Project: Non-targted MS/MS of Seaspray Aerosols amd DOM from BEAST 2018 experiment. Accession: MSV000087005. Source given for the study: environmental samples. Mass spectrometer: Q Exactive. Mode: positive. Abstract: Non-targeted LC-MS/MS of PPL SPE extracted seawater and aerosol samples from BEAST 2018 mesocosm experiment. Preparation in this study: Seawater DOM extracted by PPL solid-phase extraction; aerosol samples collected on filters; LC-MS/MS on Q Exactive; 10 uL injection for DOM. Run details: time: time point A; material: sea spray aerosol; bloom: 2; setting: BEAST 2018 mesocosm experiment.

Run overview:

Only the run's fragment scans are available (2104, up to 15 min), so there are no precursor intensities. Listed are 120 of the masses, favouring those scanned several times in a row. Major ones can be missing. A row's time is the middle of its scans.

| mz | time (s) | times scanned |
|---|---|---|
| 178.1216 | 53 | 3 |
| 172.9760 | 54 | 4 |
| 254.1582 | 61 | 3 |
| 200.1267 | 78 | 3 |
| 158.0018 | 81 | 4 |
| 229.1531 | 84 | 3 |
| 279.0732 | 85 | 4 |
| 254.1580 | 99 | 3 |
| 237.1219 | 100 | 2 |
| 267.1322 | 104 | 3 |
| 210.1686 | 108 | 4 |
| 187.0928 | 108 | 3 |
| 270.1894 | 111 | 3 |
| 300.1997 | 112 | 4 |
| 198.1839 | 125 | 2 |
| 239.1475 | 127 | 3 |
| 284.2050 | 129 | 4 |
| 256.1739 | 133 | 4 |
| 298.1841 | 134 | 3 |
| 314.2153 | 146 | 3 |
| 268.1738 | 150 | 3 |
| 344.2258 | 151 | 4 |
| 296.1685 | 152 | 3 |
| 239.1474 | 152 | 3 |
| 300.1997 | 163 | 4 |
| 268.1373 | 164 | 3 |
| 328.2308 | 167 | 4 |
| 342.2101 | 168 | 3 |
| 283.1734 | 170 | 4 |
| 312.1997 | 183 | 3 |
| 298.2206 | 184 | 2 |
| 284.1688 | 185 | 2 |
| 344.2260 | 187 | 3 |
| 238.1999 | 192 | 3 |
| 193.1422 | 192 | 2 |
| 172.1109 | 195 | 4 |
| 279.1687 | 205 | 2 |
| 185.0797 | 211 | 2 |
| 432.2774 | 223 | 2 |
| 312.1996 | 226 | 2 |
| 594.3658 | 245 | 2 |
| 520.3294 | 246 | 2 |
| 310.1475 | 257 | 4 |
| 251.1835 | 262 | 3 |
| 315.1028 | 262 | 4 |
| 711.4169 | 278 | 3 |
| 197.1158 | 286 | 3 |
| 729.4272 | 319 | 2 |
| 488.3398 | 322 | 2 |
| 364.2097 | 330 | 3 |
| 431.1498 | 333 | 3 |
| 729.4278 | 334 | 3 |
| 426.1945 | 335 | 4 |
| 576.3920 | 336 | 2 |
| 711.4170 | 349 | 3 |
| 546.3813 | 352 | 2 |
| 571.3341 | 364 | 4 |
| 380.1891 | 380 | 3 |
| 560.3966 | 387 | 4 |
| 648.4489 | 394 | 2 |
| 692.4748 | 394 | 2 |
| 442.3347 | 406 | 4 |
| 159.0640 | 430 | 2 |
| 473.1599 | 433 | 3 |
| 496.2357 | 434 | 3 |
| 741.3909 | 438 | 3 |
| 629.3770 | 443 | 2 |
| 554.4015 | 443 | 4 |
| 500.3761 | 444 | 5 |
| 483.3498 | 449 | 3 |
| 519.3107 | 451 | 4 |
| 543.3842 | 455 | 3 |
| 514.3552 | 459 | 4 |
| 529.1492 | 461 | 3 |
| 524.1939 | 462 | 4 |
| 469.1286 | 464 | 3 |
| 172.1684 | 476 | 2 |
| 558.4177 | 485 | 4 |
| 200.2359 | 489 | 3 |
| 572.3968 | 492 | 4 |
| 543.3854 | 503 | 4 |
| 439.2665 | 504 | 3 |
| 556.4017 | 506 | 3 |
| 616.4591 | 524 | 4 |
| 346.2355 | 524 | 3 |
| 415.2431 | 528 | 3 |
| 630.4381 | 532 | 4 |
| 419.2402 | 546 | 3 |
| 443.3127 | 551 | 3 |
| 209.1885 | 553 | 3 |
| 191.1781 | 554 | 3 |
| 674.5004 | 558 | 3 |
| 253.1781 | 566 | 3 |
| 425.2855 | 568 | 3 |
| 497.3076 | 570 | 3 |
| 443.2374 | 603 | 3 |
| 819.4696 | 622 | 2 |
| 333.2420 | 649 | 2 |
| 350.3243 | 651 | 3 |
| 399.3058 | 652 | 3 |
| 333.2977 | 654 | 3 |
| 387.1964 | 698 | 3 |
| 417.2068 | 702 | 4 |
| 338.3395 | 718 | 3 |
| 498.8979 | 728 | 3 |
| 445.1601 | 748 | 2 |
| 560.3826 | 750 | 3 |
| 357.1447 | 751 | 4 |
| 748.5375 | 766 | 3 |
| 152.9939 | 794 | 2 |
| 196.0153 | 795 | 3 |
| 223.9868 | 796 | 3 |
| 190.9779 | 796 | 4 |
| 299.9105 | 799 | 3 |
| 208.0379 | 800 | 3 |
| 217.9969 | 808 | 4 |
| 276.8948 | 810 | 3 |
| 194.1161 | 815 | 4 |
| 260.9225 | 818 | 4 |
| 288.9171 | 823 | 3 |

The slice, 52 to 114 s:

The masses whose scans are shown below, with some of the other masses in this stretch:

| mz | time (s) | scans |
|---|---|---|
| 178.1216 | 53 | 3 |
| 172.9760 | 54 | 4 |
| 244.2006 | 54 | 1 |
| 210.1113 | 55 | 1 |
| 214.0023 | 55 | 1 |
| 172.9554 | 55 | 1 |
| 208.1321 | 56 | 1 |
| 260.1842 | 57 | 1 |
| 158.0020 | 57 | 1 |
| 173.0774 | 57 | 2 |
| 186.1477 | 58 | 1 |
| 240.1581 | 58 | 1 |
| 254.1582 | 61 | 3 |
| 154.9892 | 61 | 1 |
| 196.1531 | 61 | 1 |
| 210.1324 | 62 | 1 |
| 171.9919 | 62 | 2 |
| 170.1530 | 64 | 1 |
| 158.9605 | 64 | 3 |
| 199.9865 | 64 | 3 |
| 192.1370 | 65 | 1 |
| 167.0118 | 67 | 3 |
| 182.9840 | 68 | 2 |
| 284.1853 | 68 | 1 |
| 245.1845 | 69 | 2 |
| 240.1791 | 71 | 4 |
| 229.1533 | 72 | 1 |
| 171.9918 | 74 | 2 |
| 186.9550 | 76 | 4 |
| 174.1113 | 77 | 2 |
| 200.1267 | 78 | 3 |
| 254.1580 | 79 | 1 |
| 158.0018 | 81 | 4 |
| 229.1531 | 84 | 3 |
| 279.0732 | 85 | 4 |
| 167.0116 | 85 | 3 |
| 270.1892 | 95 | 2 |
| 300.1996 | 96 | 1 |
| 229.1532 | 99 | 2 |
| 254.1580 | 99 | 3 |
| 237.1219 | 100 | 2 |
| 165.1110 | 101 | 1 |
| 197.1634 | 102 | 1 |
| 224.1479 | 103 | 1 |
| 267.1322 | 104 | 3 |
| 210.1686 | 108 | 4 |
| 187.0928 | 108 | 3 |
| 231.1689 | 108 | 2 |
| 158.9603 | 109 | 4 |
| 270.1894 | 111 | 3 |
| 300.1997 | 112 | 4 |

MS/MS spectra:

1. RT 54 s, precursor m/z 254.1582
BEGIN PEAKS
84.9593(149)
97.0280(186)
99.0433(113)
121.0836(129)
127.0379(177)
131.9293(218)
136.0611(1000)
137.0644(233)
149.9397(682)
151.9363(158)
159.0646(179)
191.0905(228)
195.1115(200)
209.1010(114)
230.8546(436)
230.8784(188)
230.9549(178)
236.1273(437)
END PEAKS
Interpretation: Tentative composition C10H24NO6+. This spectrum alone may not be enough to confirm it.

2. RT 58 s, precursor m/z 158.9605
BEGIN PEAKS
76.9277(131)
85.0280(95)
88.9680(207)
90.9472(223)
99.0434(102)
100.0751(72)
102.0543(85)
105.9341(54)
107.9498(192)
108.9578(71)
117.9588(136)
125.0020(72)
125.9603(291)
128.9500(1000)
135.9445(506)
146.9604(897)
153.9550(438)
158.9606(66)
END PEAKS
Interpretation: Reads as inorganic or metal-containing ion. Estimated probability 0.80.

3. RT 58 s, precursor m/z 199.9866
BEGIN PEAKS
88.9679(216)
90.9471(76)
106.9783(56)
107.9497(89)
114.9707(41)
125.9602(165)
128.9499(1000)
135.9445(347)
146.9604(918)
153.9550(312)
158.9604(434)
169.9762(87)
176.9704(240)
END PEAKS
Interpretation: Reads as inorganic or metal-containing ion. Estimated probability 0.80.

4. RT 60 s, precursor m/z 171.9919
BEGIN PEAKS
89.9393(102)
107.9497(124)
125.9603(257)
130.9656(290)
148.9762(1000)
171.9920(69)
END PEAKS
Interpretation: Reads as inorganic or metal-containing ion. Estimated probability 0.80.

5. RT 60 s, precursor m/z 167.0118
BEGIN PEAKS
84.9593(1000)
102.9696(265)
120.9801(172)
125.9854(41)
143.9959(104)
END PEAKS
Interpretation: Reads as inorganic or metal-containing ion. Estimated probability 0.80.

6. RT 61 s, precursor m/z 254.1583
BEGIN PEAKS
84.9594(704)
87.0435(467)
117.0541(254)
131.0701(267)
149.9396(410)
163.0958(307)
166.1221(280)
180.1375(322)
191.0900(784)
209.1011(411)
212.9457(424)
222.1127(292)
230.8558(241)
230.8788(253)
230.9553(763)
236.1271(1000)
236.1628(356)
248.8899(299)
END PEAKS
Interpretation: Tentative composition C10H24NO6+. This spectrum alone may not be enough to confirm it.

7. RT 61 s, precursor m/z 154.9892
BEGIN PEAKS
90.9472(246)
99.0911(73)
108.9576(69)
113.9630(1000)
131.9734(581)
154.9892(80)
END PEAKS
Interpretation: Reads as iron adduct ion (FeC4H7N2O+). Estimated probability 0.92.

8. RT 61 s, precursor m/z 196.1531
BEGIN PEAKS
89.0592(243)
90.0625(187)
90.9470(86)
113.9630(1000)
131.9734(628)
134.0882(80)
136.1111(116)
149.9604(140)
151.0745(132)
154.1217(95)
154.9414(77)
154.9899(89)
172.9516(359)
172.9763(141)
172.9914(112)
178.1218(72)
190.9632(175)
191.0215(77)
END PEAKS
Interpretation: Tentative composition C8H22NO4+. This spectrum alone may not be enough to confirm it.

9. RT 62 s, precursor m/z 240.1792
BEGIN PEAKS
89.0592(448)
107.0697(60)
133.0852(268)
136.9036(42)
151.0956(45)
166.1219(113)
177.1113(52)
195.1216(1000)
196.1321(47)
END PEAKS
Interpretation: [M+NH4]+ of C10H22O5, probably 3,6,9,12-Tetraoxatetradecan-1-ol, CCOCCOCCOCCOCCO. Estimated probability 0.71. Likely class: Organooxygen compounds.
Candidates for C10H22O5 [M+NH4]+, with the chance of each: 3,6,9,12-Tetraoxatetradecan-1-ol, CCOCCOCCOCCOCCO 71% | not listed 29%
Peak formulas, by exact mass: 89.0592 C4H9O2+ | 107.0697 C4H11O3+ (piece *OCCOCCO) | 151.0956 C6H15O4+ (piece *OCCOCCOCCO) | 177.1113 C8H17O4+ | 195.1216 C8H19O5+

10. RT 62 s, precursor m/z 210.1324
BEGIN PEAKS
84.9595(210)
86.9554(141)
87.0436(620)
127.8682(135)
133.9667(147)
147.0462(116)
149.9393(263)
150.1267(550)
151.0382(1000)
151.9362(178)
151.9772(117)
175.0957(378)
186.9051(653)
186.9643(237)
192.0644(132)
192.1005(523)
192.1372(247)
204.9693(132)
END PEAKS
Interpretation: Tentative composition C8H20NO5+. This spectrum alone may not be enough to confirm it.

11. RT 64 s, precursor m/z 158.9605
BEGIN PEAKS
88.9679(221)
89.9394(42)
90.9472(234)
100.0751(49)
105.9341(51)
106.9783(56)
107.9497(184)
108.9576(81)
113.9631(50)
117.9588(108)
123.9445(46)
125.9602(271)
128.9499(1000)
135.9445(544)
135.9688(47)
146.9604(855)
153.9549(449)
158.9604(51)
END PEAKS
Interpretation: Reads as inorganic or metal-containing ion. Estimated probability 0.80.

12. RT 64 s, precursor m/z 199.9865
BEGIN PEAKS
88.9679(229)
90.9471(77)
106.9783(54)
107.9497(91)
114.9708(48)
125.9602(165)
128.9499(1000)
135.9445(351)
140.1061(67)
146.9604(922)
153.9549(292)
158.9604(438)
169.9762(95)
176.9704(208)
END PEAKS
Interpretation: Reads as inorganic or metal-containing ion. Estimated probability 0.80.

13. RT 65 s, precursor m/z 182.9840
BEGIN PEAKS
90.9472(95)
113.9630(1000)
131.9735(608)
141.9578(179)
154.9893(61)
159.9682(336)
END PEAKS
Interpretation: Reads as inorganic or metal-containing ion. Estimated probability 0.80.

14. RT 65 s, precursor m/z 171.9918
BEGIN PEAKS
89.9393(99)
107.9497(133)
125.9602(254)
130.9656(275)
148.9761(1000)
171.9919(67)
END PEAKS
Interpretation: Reads as inorganic or metal-containing ion. Estimated probability 0.80.

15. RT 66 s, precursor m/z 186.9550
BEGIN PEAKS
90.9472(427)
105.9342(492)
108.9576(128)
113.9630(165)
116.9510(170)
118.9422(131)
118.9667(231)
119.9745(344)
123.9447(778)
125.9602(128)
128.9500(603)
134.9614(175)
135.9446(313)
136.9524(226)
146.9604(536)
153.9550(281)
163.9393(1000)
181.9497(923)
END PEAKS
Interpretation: Reads as inorganic or metal-containing ion. Estimated probability 0.80.

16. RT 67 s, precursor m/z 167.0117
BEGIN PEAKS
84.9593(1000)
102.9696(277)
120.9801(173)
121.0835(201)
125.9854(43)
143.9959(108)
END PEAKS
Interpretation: Reads as inorganic or metal-containing ion. Estimated probability 0.80.

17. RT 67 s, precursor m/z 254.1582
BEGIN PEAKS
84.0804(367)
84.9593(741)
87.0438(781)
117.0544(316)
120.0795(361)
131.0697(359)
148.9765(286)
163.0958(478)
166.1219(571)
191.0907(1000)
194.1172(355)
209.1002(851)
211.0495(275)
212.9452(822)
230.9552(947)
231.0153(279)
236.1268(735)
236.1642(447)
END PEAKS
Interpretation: Ion formula C10H24NO6+; adduct and structure open. This scan alone may not settle the call.

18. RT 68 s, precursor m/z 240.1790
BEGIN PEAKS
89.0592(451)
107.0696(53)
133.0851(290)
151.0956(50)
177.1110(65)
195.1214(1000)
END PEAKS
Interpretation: [M+NH4]+ of C10H22O5, probably 3,6,9,12-Tetraoxatetradecan-1-ol, CCOCCOCCOCCOCCO. Estimated probability 0.73. Likely class: Organooxygen compounds.
Candidates for C10H22O5 [M+NH4]+, with the chance of each: 3,6,9,12-Tetraoxatetradecan-1-ol, CCOCCOCCOCCOCCO 73% | not listed 27%
Peak formulas, by exact mass: 89.0592 C4H9O2+ | 107.0696 C4H11O3+ (piece *OCCOCCO) | 151.0956 C6H15O4+ (piece *OCCOCCOCCO) | 177.1110 C8H17O4+ | 195.1214 C8H19O5+

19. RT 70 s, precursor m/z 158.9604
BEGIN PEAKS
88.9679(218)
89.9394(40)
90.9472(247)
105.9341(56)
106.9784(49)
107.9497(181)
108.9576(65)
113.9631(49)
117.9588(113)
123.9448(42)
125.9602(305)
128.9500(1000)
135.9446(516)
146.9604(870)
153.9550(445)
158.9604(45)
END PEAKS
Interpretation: Reads as inorganic or metal-containing ion. Estimated probability 0.80.

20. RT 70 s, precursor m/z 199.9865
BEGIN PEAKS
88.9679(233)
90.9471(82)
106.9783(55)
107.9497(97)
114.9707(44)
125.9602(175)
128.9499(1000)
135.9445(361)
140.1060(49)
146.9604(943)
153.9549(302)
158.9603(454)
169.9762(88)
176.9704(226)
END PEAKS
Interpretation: Reads as inorganic or metal-containing ion. Estimated probability 0.80.

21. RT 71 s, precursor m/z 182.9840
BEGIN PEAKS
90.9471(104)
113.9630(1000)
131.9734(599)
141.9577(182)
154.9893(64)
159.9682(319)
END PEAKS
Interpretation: Reads as inorganic or metal-containing ion. Estimated probability 0.80.

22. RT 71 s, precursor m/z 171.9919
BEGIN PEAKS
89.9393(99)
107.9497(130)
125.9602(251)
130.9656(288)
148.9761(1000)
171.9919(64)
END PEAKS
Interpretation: Reads as inorganic or metal-containing ion. Estimated probability 0.80.

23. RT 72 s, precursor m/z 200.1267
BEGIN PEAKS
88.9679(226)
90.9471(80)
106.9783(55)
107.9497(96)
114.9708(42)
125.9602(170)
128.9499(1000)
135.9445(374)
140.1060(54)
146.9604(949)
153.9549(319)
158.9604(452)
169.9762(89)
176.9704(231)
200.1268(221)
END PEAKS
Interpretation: Reads as inorganic or metal-containing ion. Estimated probability 0.80.

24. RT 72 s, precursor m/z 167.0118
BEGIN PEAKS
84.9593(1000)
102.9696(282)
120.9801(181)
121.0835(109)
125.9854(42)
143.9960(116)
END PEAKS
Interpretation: Reads as inorganic or metal-containing ion. Estimated probability 0.80.

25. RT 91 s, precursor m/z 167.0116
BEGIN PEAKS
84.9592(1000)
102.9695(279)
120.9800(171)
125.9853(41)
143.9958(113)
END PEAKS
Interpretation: Reads as inorganic or metal-containing ion. Estimated probability 0.80.

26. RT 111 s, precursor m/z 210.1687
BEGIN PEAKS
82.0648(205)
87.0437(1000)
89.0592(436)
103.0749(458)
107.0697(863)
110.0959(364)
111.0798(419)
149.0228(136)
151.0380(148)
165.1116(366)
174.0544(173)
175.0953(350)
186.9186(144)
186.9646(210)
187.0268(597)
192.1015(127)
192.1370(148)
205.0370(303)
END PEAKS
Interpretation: Tentative composition C9H24NO4+. Estimated probability 0.53.
Peak formulas, by exact mass: 87.0437 C4H7O2+ | 89.0592 C4H9O2+ | 103.0749 C5H11O2+ | 107.0697 C4H11O3+ | 111.0798 C7H11O+ | 165.1116 C7H17O4+

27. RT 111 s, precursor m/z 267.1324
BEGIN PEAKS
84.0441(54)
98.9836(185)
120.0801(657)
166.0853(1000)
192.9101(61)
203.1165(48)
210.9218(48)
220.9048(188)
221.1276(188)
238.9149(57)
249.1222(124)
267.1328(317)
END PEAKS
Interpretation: Likely H-Thr-Phe-OH, CC(O)C(N)C(=O)NC(Cc1ccccc1)C(=O)O or a close isomer (C13H18N2O4, [M+H]+). Estimated probability 0.83. Likely class: Carboxylic acids and derivatives.
Peak formulas, by exact mass: 84.0441 C4H6NO+ | 120.0801 C8H10N+ | 166.0853 C9H12NO2+ | 203.1165 C12H15N2O+ | 221.1276 C12H17N2O2+ | 249.1222 C13H17N2O3+ | 267.1328 C13H19N2O4+ precursor

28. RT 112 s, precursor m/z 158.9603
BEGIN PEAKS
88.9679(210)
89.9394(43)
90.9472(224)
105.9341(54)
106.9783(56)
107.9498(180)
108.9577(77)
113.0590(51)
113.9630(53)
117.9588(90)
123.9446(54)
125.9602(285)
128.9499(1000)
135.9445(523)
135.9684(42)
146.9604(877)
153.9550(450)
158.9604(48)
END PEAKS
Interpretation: Reads as inorganic or metal-containing ion. Estimated probability 0.80.

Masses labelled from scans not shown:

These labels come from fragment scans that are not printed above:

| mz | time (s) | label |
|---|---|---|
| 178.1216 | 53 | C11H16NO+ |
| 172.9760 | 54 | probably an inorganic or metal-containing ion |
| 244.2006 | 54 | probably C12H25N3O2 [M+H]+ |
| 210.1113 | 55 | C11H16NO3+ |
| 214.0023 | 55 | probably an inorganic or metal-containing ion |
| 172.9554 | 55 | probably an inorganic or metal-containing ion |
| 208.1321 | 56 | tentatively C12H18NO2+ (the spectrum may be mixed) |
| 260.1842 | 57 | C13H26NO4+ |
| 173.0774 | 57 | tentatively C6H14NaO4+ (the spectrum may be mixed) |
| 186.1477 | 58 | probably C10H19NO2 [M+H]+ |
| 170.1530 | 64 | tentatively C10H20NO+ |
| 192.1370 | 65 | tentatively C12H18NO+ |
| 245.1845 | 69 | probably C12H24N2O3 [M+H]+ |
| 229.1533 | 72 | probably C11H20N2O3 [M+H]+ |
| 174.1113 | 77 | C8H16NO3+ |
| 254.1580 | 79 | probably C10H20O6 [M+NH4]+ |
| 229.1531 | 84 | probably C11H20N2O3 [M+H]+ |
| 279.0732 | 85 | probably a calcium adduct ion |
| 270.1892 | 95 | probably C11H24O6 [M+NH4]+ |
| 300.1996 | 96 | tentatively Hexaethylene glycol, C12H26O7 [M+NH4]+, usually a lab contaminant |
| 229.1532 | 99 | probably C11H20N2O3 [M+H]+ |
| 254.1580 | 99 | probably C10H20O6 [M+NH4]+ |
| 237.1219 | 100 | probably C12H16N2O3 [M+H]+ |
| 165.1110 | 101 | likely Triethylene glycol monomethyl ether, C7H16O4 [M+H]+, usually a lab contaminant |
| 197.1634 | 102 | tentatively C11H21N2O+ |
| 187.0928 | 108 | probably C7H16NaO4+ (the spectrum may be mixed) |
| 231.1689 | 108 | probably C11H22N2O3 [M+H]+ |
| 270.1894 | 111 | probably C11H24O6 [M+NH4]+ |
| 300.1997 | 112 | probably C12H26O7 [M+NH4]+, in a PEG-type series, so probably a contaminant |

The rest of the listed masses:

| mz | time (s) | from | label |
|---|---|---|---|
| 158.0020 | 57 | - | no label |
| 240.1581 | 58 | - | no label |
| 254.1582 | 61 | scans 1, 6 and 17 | tentatively C10H24NO6+ |
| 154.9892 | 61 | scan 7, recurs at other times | probably an iron adduct ion (perhaps background, or a peak's tail) |
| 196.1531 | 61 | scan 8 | tentatively C8H22NO4+ |
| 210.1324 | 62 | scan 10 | tentatively C8H20NO5+ |
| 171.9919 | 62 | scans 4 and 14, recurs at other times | probably an inorganic or metal-containing ion (perhaps background, or a peak's tail) |
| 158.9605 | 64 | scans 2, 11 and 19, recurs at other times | probably an inorganic or metal-containing ion (perhaps background, or a peak's tail) |
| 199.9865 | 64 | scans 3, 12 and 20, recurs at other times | probably an inorganic or metal-containing ion (perhaps background, or a peak's tail) |
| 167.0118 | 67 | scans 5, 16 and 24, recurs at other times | probably an inorganic or metal-containing ion (perhaps background, or a peak's tail) |
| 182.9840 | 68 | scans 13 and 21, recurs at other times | probably an inorganic or metal-containing ion (perhaps background, or a peak's tail) |
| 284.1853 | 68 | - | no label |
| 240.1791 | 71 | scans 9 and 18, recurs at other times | likely 3,6,9,12-Tetraoxatetradecan-1-ol, C10H22O5 [M+NH4]+, usually a lab contaminant (perhaps background, or a peak's tail) |
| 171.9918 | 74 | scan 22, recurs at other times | probably an inorganic or metal-containing ion (perhaps background, or a peak's tail) |
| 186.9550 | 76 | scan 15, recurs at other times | probably an inorganic or metal-containing ion (perhaps background, or a peak's tail) |
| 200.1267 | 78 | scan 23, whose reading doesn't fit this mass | no label |
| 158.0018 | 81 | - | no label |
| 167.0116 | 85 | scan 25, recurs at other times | probably an inorganic or metal-containing ion (perhaps background, or a peak's tail) |
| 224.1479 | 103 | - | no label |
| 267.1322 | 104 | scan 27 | likely H-Thr-Phe-OH or an isomer, C13H18N2O4 [M+H]+ |
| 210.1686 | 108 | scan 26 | tentatively C9H24NO4+ |
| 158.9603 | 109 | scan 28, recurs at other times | probably an inorganic or metal-containing ion (perhaps background, or a peak's tail) |